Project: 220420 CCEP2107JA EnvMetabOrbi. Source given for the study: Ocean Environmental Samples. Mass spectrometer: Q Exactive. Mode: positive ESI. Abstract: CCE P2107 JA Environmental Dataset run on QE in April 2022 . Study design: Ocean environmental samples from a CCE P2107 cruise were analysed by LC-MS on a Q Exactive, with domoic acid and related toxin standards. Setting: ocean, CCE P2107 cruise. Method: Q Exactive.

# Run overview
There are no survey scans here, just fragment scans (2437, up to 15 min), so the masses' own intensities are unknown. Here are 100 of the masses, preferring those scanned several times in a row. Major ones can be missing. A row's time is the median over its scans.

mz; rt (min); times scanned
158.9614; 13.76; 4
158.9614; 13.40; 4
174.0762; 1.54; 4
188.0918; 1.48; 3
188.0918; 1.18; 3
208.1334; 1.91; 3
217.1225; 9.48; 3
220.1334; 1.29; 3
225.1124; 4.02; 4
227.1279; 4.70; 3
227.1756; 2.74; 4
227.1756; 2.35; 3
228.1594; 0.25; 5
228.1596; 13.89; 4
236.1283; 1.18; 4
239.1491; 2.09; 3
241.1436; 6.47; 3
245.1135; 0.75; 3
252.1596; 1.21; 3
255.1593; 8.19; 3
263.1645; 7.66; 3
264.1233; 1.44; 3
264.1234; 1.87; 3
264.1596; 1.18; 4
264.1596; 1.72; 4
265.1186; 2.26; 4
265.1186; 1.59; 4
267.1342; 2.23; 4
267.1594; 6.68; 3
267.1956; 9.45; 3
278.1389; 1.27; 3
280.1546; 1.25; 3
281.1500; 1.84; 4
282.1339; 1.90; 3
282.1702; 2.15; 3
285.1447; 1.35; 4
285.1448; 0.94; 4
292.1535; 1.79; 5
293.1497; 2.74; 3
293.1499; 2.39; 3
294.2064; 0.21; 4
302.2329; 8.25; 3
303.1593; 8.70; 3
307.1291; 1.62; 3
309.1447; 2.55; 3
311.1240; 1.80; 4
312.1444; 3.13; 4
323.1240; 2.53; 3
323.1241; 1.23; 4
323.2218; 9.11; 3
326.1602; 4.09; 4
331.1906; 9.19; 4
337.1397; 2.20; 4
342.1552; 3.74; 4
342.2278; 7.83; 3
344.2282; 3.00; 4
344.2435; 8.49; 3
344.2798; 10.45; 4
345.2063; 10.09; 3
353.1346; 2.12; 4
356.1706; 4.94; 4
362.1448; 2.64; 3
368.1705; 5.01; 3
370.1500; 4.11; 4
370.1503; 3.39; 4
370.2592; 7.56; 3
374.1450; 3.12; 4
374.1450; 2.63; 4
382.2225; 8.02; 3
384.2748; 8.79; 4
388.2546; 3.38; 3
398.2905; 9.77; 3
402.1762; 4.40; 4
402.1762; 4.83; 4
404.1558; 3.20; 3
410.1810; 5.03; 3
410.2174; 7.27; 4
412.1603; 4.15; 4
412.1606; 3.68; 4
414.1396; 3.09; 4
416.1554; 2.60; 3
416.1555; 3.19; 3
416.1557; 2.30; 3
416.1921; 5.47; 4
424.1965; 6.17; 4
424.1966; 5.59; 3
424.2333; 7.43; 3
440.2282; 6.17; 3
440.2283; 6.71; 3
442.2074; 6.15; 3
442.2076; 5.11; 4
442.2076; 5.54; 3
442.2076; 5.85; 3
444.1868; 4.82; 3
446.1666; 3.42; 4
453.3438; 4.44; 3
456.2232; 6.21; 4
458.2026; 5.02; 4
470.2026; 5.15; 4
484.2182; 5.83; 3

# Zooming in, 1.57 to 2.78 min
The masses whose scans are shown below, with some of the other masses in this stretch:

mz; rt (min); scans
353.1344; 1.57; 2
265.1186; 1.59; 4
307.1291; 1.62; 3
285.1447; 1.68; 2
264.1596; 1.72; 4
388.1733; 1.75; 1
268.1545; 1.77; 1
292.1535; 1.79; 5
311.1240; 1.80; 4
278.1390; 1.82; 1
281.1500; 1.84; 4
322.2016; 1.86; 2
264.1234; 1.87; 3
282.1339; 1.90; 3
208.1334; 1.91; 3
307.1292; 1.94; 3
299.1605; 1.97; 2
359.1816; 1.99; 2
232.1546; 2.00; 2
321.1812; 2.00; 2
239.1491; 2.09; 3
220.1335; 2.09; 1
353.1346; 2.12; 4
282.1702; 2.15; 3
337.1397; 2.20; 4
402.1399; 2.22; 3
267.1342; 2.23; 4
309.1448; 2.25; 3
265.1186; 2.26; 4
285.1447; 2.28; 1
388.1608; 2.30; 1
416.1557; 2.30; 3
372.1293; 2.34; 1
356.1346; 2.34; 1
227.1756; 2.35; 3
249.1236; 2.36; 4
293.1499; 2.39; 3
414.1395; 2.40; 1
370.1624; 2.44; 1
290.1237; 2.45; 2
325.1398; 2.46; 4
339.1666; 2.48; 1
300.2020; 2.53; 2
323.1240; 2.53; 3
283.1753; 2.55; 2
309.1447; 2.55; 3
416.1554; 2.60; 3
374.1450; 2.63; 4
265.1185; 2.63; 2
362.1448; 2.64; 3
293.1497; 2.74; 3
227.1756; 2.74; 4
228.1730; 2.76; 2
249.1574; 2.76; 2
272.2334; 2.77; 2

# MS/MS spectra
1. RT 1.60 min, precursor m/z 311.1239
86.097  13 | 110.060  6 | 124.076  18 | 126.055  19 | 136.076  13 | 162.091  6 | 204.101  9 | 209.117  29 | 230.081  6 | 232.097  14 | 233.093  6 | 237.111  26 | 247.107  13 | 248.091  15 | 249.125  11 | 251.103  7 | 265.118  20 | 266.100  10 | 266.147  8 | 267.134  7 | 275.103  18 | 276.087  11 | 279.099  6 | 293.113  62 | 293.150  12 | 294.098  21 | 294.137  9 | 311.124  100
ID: C14H19N2O6+; most likely C14H18N2O6 as [M+H]+. No structure assigned. Confidence 0.84.
Peak formulas, by exact mass:
- 86.097 = C5H12N+
- 110.060 = C6H8NO+
- 124.076 = C7H10NO+
- 126.055 = C6H8NO2+
- 136.076 = C8H10NO+
- 162.091 = C10H12NO+
- 204.101 = C12H14NO2+
- 209.117 = C12H17O3+
- 230.081 = C13H12NO3+
- 232.097 = C13H14NO3+
- 233.093 = C12H13N2O3+
- 247.107 = C13H15N2O3+
- 248.091 = C13H14NO4+
- 249.125 = C13H17N2O3+
- 251.103 = C12H15N2O4+
- 265.118 = C13H17N2O4+
- 267.134 = C13H19N2O4+
- 275.103 = C14H15N2O4+
- 276.087 = C14H14NO5+
- 293.113 = C14H17N2O5+
- 294.098 = C14H16NO6+
- 311.124 = C14H19N2O6+ (precursor)

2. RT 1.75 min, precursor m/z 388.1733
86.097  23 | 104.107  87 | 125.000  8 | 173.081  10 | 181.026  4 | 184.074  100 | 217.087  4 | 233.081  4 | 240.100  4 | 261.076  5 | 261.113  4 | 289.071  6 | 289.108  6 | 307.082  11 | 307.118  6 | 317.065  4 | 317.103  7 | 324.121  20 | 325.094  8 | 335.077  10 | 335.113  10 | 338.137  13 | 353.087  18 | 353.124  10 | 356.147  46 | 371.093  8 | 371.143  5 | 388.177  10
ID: C14H31NO9P+; most likely C14H30NO9P as [M+H]+. No structure assigned. Confidence 0.75.
Peak formulas, by exact mass:
- 86.097 = C5H12N+
- 104.107 = C5H14NO+
- 125.000 = C2H6O4P+
- 173.081 = C8H13O4+
- 184.074 = C5H15NO4P+
- 324.121 = C12H23NO7P+
- 338.137 = C13H25NO7P+
- 356.147 = C13H27NO8P+
- 388.177 = C14H31NO9P+ (precursor)

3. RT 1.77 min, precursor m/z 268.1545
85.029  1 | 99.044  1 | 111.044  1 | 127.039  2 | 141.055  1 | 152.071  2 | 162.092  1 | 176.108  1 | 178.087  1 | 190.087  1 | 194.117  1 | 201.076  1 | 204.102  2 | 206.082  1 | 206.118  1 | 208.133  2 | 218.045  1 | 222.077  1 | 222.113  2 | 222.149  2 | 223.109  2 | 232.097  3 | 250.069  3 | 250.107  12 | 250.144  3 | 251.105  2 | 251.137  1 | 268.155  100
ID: Ion formula C14H22NO4+; adduct and structure open.

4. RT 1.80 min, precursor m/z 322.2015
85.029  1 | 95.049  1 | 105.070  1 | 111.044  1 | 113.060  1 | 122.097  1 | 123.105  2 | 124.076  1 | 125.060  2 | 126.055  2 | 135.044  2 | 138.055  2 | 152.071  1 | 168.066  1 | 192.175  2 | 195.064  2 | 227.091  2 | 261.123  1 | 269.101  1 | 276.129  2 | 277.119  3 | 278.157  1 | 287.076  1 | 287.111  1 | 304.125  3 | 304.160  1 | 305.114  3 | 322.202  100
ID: Ion formula probably C18H28NO4+. Confidence 0.59.
Peak formulas, by exact mass:
- 85.029 = C4H5O2+
- 95.049 = C6H7O+
- 105.070 = C8H9+
- 111.044 = C6H7O2+
- 113.060 = C6H9O2+
- 122.097 = C8H12N+
- 124.076 = C7H10NO+
- 125.060 = C7H9O2+
- 126.055 = C6H8NO2+
- 135.044 = C8H7O2+
- 138.055 = C7H8NO2+
- 152.071 = C8H10NO2+
- 168.066 = C8H10NO3+
- 192.175 = C13H22N+
- 195.064 = C10H11O4+
- 322.202 = C18H28NO4+ (precursor)

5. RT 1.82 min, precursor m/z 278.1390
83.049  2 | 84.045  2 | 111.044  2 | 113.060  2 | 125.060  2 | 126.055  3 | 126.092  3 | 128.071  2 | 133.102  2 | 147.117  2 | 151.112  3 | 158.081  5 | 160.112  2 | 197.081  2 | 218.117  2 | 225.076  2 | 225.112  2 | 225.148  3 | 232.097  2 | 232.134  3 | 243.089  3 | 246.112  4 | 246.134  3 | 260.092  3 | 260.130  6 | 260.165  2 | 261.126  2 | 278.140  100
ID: Ion formula C15H20NO4+; adduct and structure open. Confidence 1.00.
Peak formulas, by exact mass:
- 83.049 = C5H7O+
- 84.045 = C4H6NO+
- 111.044 = C6H7O2+
- 113.060 = C6H9O2+
- 125.060 = C7H9O2+
- 126.055 = C6H8NO2+
- 126.092 = C7H12NO+
- 128.071 = C6H10NO2+
- 147.117 = C11H15+
- 151.112 = C10H15O+
- 158.081 = C7H12NO3+
- 160.112 = C11H14N+
- 197.081 = C10H13O4+
- 218.117 = C13H16NO2+
- 225.112 = C12H17O4+
- 232.097 = C13H14NO3+
- 232.134 = C14H18NO2+
- 246.112 = C14H16NO3+
- 278.140 = C15H20NO4+ (precursor)

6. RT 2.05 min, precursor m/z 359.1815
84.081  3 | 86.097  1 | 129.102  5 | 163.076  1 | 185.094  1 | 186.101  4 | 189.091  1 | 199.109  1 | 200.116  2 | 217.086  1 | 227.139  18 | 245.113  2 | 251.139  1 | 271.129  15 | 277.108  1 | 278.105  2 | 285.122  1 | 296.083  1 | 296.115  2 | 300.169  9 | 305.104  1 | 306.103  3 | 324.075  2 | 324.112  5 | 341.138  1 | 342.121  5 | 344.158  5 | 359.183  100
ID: Ion formula probably C16H27N2O7+. A better scan would help confirm this. Confidence 0.73.
Peak formulas, by exact mass:
- 84.081 = C5H10N+
- 86.097 = C5H12N+
- 129.102 = C6H13N2O+
- 163.076 = C10H11O2+
- 189.091 = C12H13O2+
- 217.086 = C13H13O3+
- 227.139 = C11H19N2O3+
- 245.113 = C10H17N2O5+
- 251.139 = C13H19N2O3+
- 271.129 = C12H19N2O5+
- 300.169 = C14H24N2O5+•
- 344.158 = C15H24N2O7+•
- 359.183 = C16H27N2O7+ (precursor)

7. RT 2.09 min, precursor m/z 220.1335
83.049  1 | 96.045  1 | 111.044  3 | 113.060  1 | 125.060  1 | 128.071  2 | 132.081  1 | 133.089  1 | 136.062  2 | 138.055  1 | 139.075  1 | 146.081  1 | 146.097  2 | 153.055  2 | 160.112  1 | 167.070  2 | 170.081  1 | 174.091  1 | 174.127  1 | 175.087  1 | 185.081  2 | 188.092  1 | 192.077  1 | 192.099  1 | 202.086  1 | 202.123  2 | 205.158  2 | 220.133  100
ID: Ion formula probably C13H18NO2+. Confidence 0.72.
Peak formulas, by exact mass:
- 83.049 = C5H7O+
- 96.045 = C5H6NO+
- 111.044 = C6H7O2+
- 113.060 = C6H9O2+
- 125.060 = C7H9O2+
- 128.071 = C6H10NO2+
- 132.081 = C9H10N+
- 138.055 = C7H8NO2+
- 139.075 = C8H11O2+
- 146.097 = C10H12N+
- 160.112 = C11H14N+
- 174.091 = C11H12NO+
- 174.127 = C12H16N+
- 202.123 = C13H16NO+
- 220.133 = C13H18NO2+ (precursor)

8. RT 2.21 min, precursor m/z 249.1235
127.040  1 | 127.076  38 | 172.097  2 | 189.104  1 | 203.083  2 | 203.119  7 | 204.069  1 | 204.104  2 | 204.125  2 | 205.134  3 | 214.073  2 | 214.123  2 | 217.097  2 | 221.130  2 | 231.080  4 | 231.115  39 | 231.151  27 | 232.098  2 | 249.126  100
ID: Losses from the precursor: CH2O2 to 203.119. Low-mass fragments fit 127.076 C7H11O2+.

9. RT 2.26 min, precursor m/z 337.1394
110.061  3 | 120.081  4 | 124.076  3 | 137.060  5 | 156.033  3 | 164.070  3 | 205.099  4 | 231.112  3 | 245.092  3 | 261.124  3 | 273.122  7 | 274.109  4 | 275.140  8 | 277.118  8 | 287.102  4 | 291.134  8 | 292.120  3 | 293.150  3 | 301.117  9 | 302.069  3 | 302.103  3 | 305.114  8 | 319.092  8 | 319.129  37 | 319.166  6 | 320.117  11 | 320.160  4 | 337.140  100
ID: C16H21N2O6+; most likely C16H20N2O6 as [M+H]+. No structure assigned. Confidence 0.76.
Peak formulas, by exact mass:
- 110.061 = C6H8NO+
- 120.081 = C8H10N+
- 124.076 = C7H10NO+
- 137.060 = C8H9O2+
- 164.070 = C9H10NO2+
- 245.092 = C13H13N2O3+
- 261.124 = C14H17N2O3+
- 275.140 = C15H19N2O3+
- 277.118 = C14H17N2O4+
- 287.102 = C15H15N2O4+
- 291.134 = C15H19N2O4+
- 293.150 = C15H21N2O4+
- 302.103 = C16H16NO5+
- 305.114 = C15H17N2O5+
- 319.129 = C16H19N2O5+
- 337.140 = C16H21N2O6+ (precursor)

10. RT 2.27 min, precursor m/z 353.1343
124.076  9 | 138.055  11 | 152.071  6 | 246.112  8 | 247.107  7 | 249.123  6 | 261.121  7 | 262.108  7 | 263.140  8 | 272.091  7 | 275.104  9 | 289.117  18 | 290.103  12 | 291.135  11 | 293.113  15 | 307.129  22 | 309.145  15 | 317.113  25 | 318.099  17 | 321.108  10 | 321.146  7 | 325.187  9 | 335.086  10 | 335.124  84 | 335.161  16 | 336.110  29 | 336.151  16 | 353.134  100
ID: Ion formula C16H21N2O7+; adduct and structure open. A better scan would help confirm this. Confidence 0.97.
Peak formulas, by exact mass:
- 124.076 = C7H10NO+
- 138.055 = C7H8NO2+
- 152.071 = C8H10NO2+
- 246.112 = C14H16NO3+
- 249.123 = C13H17N2O3+
- 262.108 = C14H16NO4+
- 263.140 = C14H19N2O3+
- 272.091 = C15H14NO4+
- 290.103 = C15H16NO5+
- 291.135 = C15H19N2O4+
- 293.113 = C14H17N2O5+
- 307.129 = C15H19N2O5+
- 309.145 = C15H21N2O5+
- 321.108 = C15H17N2O6+
- 335.124 = C16H19N2O6+
- 353.134 = C16H21N2O7+ (precursor)

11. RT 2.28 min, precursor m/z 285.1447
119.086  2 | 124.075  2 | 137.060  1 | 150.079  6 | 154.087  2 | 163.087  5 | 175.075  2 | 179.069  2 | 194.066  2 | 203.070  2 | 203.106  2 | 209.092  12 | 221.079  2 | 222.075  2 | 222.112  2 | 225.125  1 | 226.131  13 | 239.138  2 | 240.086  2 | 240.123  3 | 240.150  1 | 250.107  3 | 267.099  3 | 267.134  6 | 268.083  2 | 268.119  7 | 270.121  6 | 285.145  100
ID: Tentatively Palythene, CC=CNC1=C(OC)C(=NCC(=O)O)CC(O)(CO)C1 or a related isomer (C13H20N2O5, [M+H]+). Confidence 0.55. Class: Carboxylic acids and derivatives.
Structure candidates for C13H20N2O5 [M+H]+, most likely first:
- 0.28 Palythene, CC=CNC1=C(OC)C(=NCC(=O)O)CC(O)(CO)C1
- 0.72 not listed
Peak formulas, by exact mass:
- 119.086 = C9H11+
- 124.075 = C7H10NO+
- 137.060 = C8H9O2+
- 150.079 = C8H10N2O+•
- 154.087 = C8H12NO2+
- 163.087 = C9H11N2O+
- 175.075 = C11H11O2+
- 203.070 = C12H11O3+
- 209.092 = C10H13N2O3+
- 222.112 = C12H16NO3+
- 226.131 = C11H18N2O3+•
- 239.138 = C12H19N2O3+
- 240.086 = C11H14NO5+
- 240.123 = C12H18NO4+
- 267.134 = C13H19N2O4+
- 268.119 = C13H18NO5+
- 270.121 = C12H18N2O5+•
- 285.145 = C13H21N2O5+ (precursor)

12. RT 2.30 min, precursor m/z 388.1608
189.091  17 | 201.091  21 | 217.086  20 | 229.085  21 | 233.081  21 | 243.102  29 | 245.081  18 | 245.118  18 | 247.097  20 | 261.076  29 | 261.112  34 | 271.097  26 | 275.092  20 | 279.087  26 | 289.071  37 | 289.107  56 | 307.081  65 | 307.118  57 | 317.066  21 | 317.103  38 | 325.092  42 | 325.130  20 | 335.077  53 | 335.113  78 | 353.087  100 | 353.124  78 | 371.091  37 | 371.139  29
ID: C17H26NO9+; most likely C17H22O9 as [M+NH4]+. No structure assigned. Confidence 0.98.
Peak formulas, by exact mass:
- 189.091 = C12H13O2+
- 201.091 = C13H13O2+
- 229.085 = C14H13O3+
- 243.102 = C15H15O3+
- 245.081 = C14H13O4+
- 245.118 = C15H17O3+
- 247.097 = C14H15O4+
- 261.076 = C14H13O5+
- 261.112 = C15H17O4+
- 271.097 = C16H15O4+
- 275.092 = C15H15O5+
- 279.087 = C14H15O6+
- 289.071 = C15H13O6+
- 289.107 = C16H17O5+
- 307.081 = C15H15O7+
- 307.118 = C16H19O6+
- 317.103 = C17H17O6+
- 325.092 = C15H17O8+
- 325.130 = C16H21O7+
- 335.113 = C17H19O7+
- 353.124 = C17H21O8+

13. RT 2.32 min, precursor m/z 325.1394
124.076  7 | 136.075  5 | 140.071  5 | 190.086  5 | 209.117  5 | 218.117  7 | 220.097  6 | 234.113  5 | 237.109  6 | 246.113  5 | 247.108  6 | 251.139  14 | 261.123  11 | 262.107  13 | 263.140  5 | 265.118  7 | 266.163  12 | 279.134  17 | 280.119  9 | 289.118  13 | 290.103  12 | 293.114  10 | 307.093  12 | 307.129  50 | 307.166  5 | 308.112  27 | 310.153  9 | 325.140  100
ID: C15H21N2O6+; most likely C15H20N2O6 as [M+H]+. No structure assigned. Confidence 0.73.
Peak formulas, by exact mass:
- 124.076 = C7H10NO+
- 136.075 = C8H10NO+
- 140.071 = C7H10NO2+
- 190.086 = C11H12NO2+
- 209.117 = C12H17O3+
- 218.117 = C13H16NO2+
- 220.097 = C12H14NO3+
- 234.113 = C13H16NO3+
- 237.109 = C8H17N2O6+
- 246.113 = C14H16NO3+
- 247.108 = C13H15N2O3+
- 251.139 = C13H19N2O3+
- 261.123 = C14H17N2O3+
- 262.107 = C14H16NO4+
- 263.140 = C14H19N2O3+
- 265.118 = C13H17N2O4+
- 279.134 = C14H19N2O4+
- 280.119 = C14H18NO5+
- 289.118 = C15H17N2O4+
- 290.103 = C15H16NO5+
- 293.114 = C14H17N2O5+
- 307.129 = C15H19N2O5+
- 325.140 = C15H21N2O6+ (precursor)

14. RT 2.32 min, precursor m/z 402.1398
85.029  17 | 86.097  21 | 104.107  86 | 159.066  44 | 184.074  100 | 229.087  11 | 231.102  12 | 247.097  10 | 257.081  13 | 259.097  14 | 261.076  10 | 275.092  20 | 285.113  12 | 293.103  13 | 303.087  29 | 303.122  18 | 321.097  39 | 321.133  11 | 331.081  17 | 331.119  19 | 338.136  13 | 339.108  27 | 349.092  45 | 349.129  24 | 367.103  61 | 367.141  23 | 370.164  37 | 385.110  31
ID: Candidate ion formulas, none certain: C17H24NO10+ 0.85. If C17H24NO10+: assigned product ions: 367.103 C17H19O9+, 349.092 C17H17O8+, 339.108 C16H19O8+, 331.081 C17H15O7+, 321.097 C16H17O7+, 303.087 C16H15O6+, 293.103 C15H17O6+, 275.092 C15H15O5+, 261.076 C14H13O5+, 259.097 C15H15O4+, 257.081 C15H13O4+, 247.097 C14H15O4+, 231.102 C14H15O3+, 229.087 C14H13O3+, 159.066 C7H11O4+, 85.029 C4H5O2+. Losses from the precursor: H2O + NH3 to 367.103.

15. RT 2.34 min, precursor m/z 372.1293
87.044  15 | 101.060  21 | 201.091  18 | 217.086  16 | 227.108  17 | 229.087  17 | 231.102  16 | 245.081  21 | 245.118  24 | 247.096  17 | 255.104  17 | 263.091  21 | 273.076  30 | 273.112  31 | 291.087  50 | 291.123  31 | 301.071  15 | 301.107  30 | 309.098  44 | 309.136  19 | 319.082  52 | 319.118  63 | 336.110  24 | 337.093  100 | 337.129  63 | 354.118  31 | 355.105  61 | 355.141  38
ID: Ion formula C16H22NO9+; adduct and structure open. Confidence 1.00.
Peak formulas, by exact mass:
- 87.044 = C4H7O2+
- 101.060 = C5H9O2+
- 201.091 = C13H13O2+
- 217.086 = C13H13O3+
- 227.108 = C15H15O2+
- 229.087 = C14H13O3+
- 231.102 = C14H15O3+
- 245.081 = C14H13O4+
- 245.118 = C15H17O3+
- 263.091 = C14H15O5+
- 273.076 = C15H13O5+
- 291.087 = C15H15O6+
- 301.071 = C16H13O6+
- 309.098 = C15H17O7+
- 319.082 = C16H15O7+
- 354.118 = C16H20NO8+

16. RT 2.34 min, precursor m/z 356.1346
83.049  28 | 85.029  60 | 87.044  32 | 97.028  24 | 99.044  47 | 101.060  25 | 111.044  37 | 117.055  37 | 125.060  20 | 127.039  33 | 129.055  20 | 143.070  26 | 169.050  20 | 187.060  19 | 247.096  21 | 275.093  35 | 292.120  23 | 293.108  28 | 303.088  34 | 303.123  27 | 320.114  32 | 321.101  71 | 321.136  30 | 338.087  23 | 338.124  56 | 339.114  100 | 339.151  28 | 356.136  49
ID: Ion formula C16H22NO8+; adduct and structure open. Confidence 0.99.
Peak formulas, by exact mass:
- 83.049 = C5H7O+
- 85.029 = C4H5O2+
- 87.044 = C4H7O2+
- 97.028 = C5H5O2+
- 99.044 = C5H7O2+
- 101.060 = C5H9O2+
- 111.044 = C6H7O2+
- 117.055 = C5H9O3+
- 125.060 = C7H9O2+
- 127.039 = C6H7O3+
- 129.055 = C6H9O3+
- 143.070 = C7H11O3+
- 169.050 = C8H9O4+
- 187.060 = C8H11O5+
- 247.096 = C14H15O4+
- 275.093 = C15H15O5+
- 338.124 = C16H20NO7+
- 356.136 = C16H22NO8+ (precursor)

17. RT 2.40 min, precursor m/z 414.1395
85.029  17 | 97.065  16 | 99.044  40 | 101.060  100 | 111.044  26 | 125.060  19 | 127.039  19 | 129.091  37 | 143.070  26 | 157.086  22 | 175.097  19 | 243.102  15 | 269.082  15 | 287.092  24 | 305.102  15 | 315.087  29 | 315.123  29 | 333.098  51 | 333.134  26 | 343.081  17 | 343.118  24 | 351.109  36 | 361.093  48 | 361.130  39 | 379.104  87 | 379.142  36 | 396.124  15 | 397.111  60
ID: C18H24NO10+; most likely C18H20O10 as [M+NH4]+. No structure assigned. Confidence 0.87.
Peak formulas, by exact mass:
- 85.029 = C4H5O2+
- 97.065 = C6H9O+
- 99.044 = C5H7O2+
- 101.060 = C5H9O2+
- 111.044 = C6H7O2+
- 125.060 = C7H9O2+
- 127.039 = C6H7O3+
- 129.091 = C7H13O2+
- 143.070 = C7H11O3+
- 157.086 = C8H13O3+
- 175.097 = C8H15O4+
- 243.102 = C15H15O3+
- 287.092 = C16H15O5+
- 305.102 = C16H17O6+
- 315.087 = C17H15O6+
- 333.098 = C17H17O7+
- 343.081 = C18H15O7+
- 361.093 = C18H17O8+

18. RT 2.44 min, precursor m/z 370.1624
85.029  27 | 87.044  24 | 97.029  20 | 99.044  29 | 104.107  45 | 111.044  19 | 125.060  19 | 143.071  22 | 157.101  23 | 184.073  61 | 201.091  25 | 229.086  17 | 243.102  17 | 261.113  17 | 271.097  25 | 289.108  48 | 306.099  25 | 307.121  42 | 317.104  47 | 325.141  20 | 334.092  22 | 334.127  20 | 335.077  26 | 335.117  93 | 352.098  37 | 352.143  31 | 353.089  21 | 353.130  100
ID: Ion formula probably C14H29NO8P+. Confidence 0.88.
Peak formulas, by exact mass:
- 85.029 = C4H5O2+
- 87.044 = C4H7O2+
- 97.029 = C5H5O2+
- 99.044 = C5H7O2+
- 104.107 = C5H14NO+
- 111.044 = C6H7O2+
- 125.060 = C7H9O2+
- 143.071 = C7H11O3+
- 157.101 = C12H13+
- 184.073 = C5H15NO4P+
- 201.091 = C13H13O2+
- 243.102 = C11H18NO3P+•
- 271.097 = C12H18NO4P+•
- 289.108 = C12H20NO5P+•
- 325.141 = C13H26O7P+

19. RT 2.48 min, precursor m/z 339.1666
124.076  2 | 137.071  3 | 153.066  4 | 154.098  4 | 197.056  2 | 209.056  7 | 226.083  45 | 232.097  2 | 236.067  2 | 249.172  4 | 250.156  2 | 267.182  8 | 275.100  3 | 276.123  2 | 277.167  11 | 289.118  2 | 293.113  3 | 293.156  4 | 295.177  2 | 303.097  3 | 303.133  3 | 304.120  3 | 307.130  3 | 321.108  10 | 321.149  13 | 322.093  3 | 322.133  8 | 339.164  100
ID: Candidate ion formulas, none certain: C15H23N4O5+ 0.28. Low-mass fragments fit 154.098 C7H12N3O+, 153.066 C7H9N2O2+, 137.071 C7H9N2O+.

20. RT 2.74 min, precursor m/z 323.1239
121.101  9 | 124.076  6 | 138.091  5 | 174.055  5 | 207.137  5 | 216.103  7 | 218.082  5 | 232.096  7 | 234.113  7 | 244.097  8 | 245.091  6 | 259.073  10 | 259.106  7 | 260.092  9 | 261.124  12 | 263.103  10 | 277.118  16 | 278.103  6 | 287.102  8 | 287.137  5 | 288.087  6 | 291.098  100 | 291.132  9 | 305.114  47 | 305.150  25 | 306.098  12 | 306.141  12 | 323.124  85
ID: Ion formula probably C15H19N2O6+. Confidence 0.53.
Peak formulas, by exact mass:
- 124.076 = C7H10NO+
- 138.091 = C8H12NO+
- 174.055 = C10H8NO2+
- 207.137 = C13H19O2+
- 216.103 = C13H14NO2+
- 218.082 = C12H12NO3+
- 232.096 = C13H14NO3+
- 234.113 = C13H16NO3+
- 244.097 = C14H14NO3+
- 260.092 = C14H14NO4+
- 261.124 = C14H17N2O3+
- 263.103 = C13H15N2O4+
- 277.118 = C14H17N2O4+
- 278.103 = C14H16NO5+
- 288.087 = C15H14NO5+
- 291.098 = C14H15N2O5+
- 305.114 = C15H17N2O5+
- 306.098 = C15H16NO6+
- 323.124 = C15H19N2O6+ (precursor)

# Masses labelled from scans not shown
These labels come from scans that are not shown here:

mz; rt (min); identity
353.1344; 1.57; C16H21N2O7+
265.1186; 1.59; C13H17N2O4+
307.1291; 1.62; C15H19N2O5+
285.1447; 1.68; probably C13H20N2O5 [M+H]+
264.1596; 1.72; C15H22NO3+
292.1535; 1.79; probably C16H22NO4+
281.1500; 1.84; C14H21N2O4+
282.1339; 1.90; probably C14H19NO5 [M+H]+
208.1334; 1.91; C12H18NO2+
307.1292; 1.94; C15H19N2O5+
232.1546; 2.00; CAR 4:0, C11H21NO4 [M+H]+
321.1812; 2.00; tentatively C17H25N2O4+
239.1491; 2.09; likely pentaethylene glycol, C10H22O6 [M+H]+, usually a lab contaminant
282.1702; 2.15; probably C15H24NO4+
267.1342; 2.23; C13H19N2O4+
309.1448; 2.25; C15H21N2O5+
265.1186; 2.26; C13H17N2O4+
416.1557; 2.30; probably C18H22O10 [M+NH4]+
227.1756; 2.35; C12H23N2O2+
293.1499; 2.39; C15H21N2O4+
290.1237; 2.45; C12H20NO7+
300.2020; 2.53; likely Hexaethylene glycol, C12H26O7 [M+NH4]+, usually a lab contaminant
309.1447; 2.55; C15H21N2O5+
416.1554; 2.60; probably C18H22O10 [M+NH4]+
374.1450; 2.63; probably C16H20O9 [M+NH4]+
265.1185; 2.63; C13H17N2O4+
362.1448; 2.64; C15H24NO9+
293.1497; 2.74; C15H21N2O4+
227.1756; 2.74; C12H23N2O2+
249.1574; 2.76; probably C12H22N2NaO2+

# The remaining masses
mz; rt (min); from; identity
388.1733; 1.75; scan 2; probably C14H30NO9P [M+H]+
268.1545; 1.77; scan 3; probably C14H22NO4+
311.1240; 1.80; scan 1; probably C14H18N2O6 [M+H]+
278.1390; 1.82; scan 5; C15H20NO4+
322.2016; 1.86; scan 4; tentatively C18H28NO4+
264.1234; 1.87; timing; probably [M+H-H2O]+ of the molecule that gives 282.1339 (C14H19NO5)
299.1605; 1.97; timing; probably [M+NH4]+ of the molecule that gives 282.1339 (C14H19NO5)
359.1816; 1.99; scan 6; tentatively C16H27N2O7+
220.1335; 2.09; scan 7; tentatively C13H18NO2+
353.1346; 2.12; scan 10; probably C16H21N2O7+
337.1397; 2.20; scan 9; probably C16H20N2O6 [M+H]+
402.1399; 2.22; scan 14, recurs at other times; unlabelled (perhaps background, or a peak's tail)
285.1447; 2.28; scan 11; tentatively Palythene or an isomer, C13H20N2O5 [M+H]+
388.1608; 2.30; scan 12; probably C17H22O9 [M+NH4]+
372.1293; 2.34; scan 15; C16H22NO9+
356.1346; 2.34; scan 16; C16H22NO8+
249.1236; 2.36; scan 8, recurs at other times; unlabelled (perhaps background, or a peak's tail)
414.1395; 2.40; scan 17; probably C18H20O10 [M+NH4]+
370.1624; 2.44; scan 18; tentatively C14H29NO8P+
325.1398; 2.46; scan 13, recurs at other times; probably C15H20N2O6 [M+H]+ (perhaps background, or a peak's tail)
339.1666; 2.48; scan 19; unlabelled
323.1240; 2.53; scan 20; tentatively C15H19N2O6+
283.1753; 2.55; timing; probably [M+H]+ of the molecule that gives 300.2020 (likely Hexaethylene glycol), usually a lab contaminant
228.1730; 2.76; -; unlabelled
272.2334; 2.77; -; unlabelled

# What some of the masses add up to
- At 1.90 min, 3 masses probably come from one molecule, C14H19NO5: 282.1339 [M+H]+, 299.1605 [M+NH4]+ and 264.1234 [M+H-H2O]+.
- At 2.53 min, 2 masses probably come from one molecule, likely Hexaethylene glycol (C12H26O7), usually a lab contaminant: 300.2020 [M+NH4]+ and 283.1753 [M+H]+.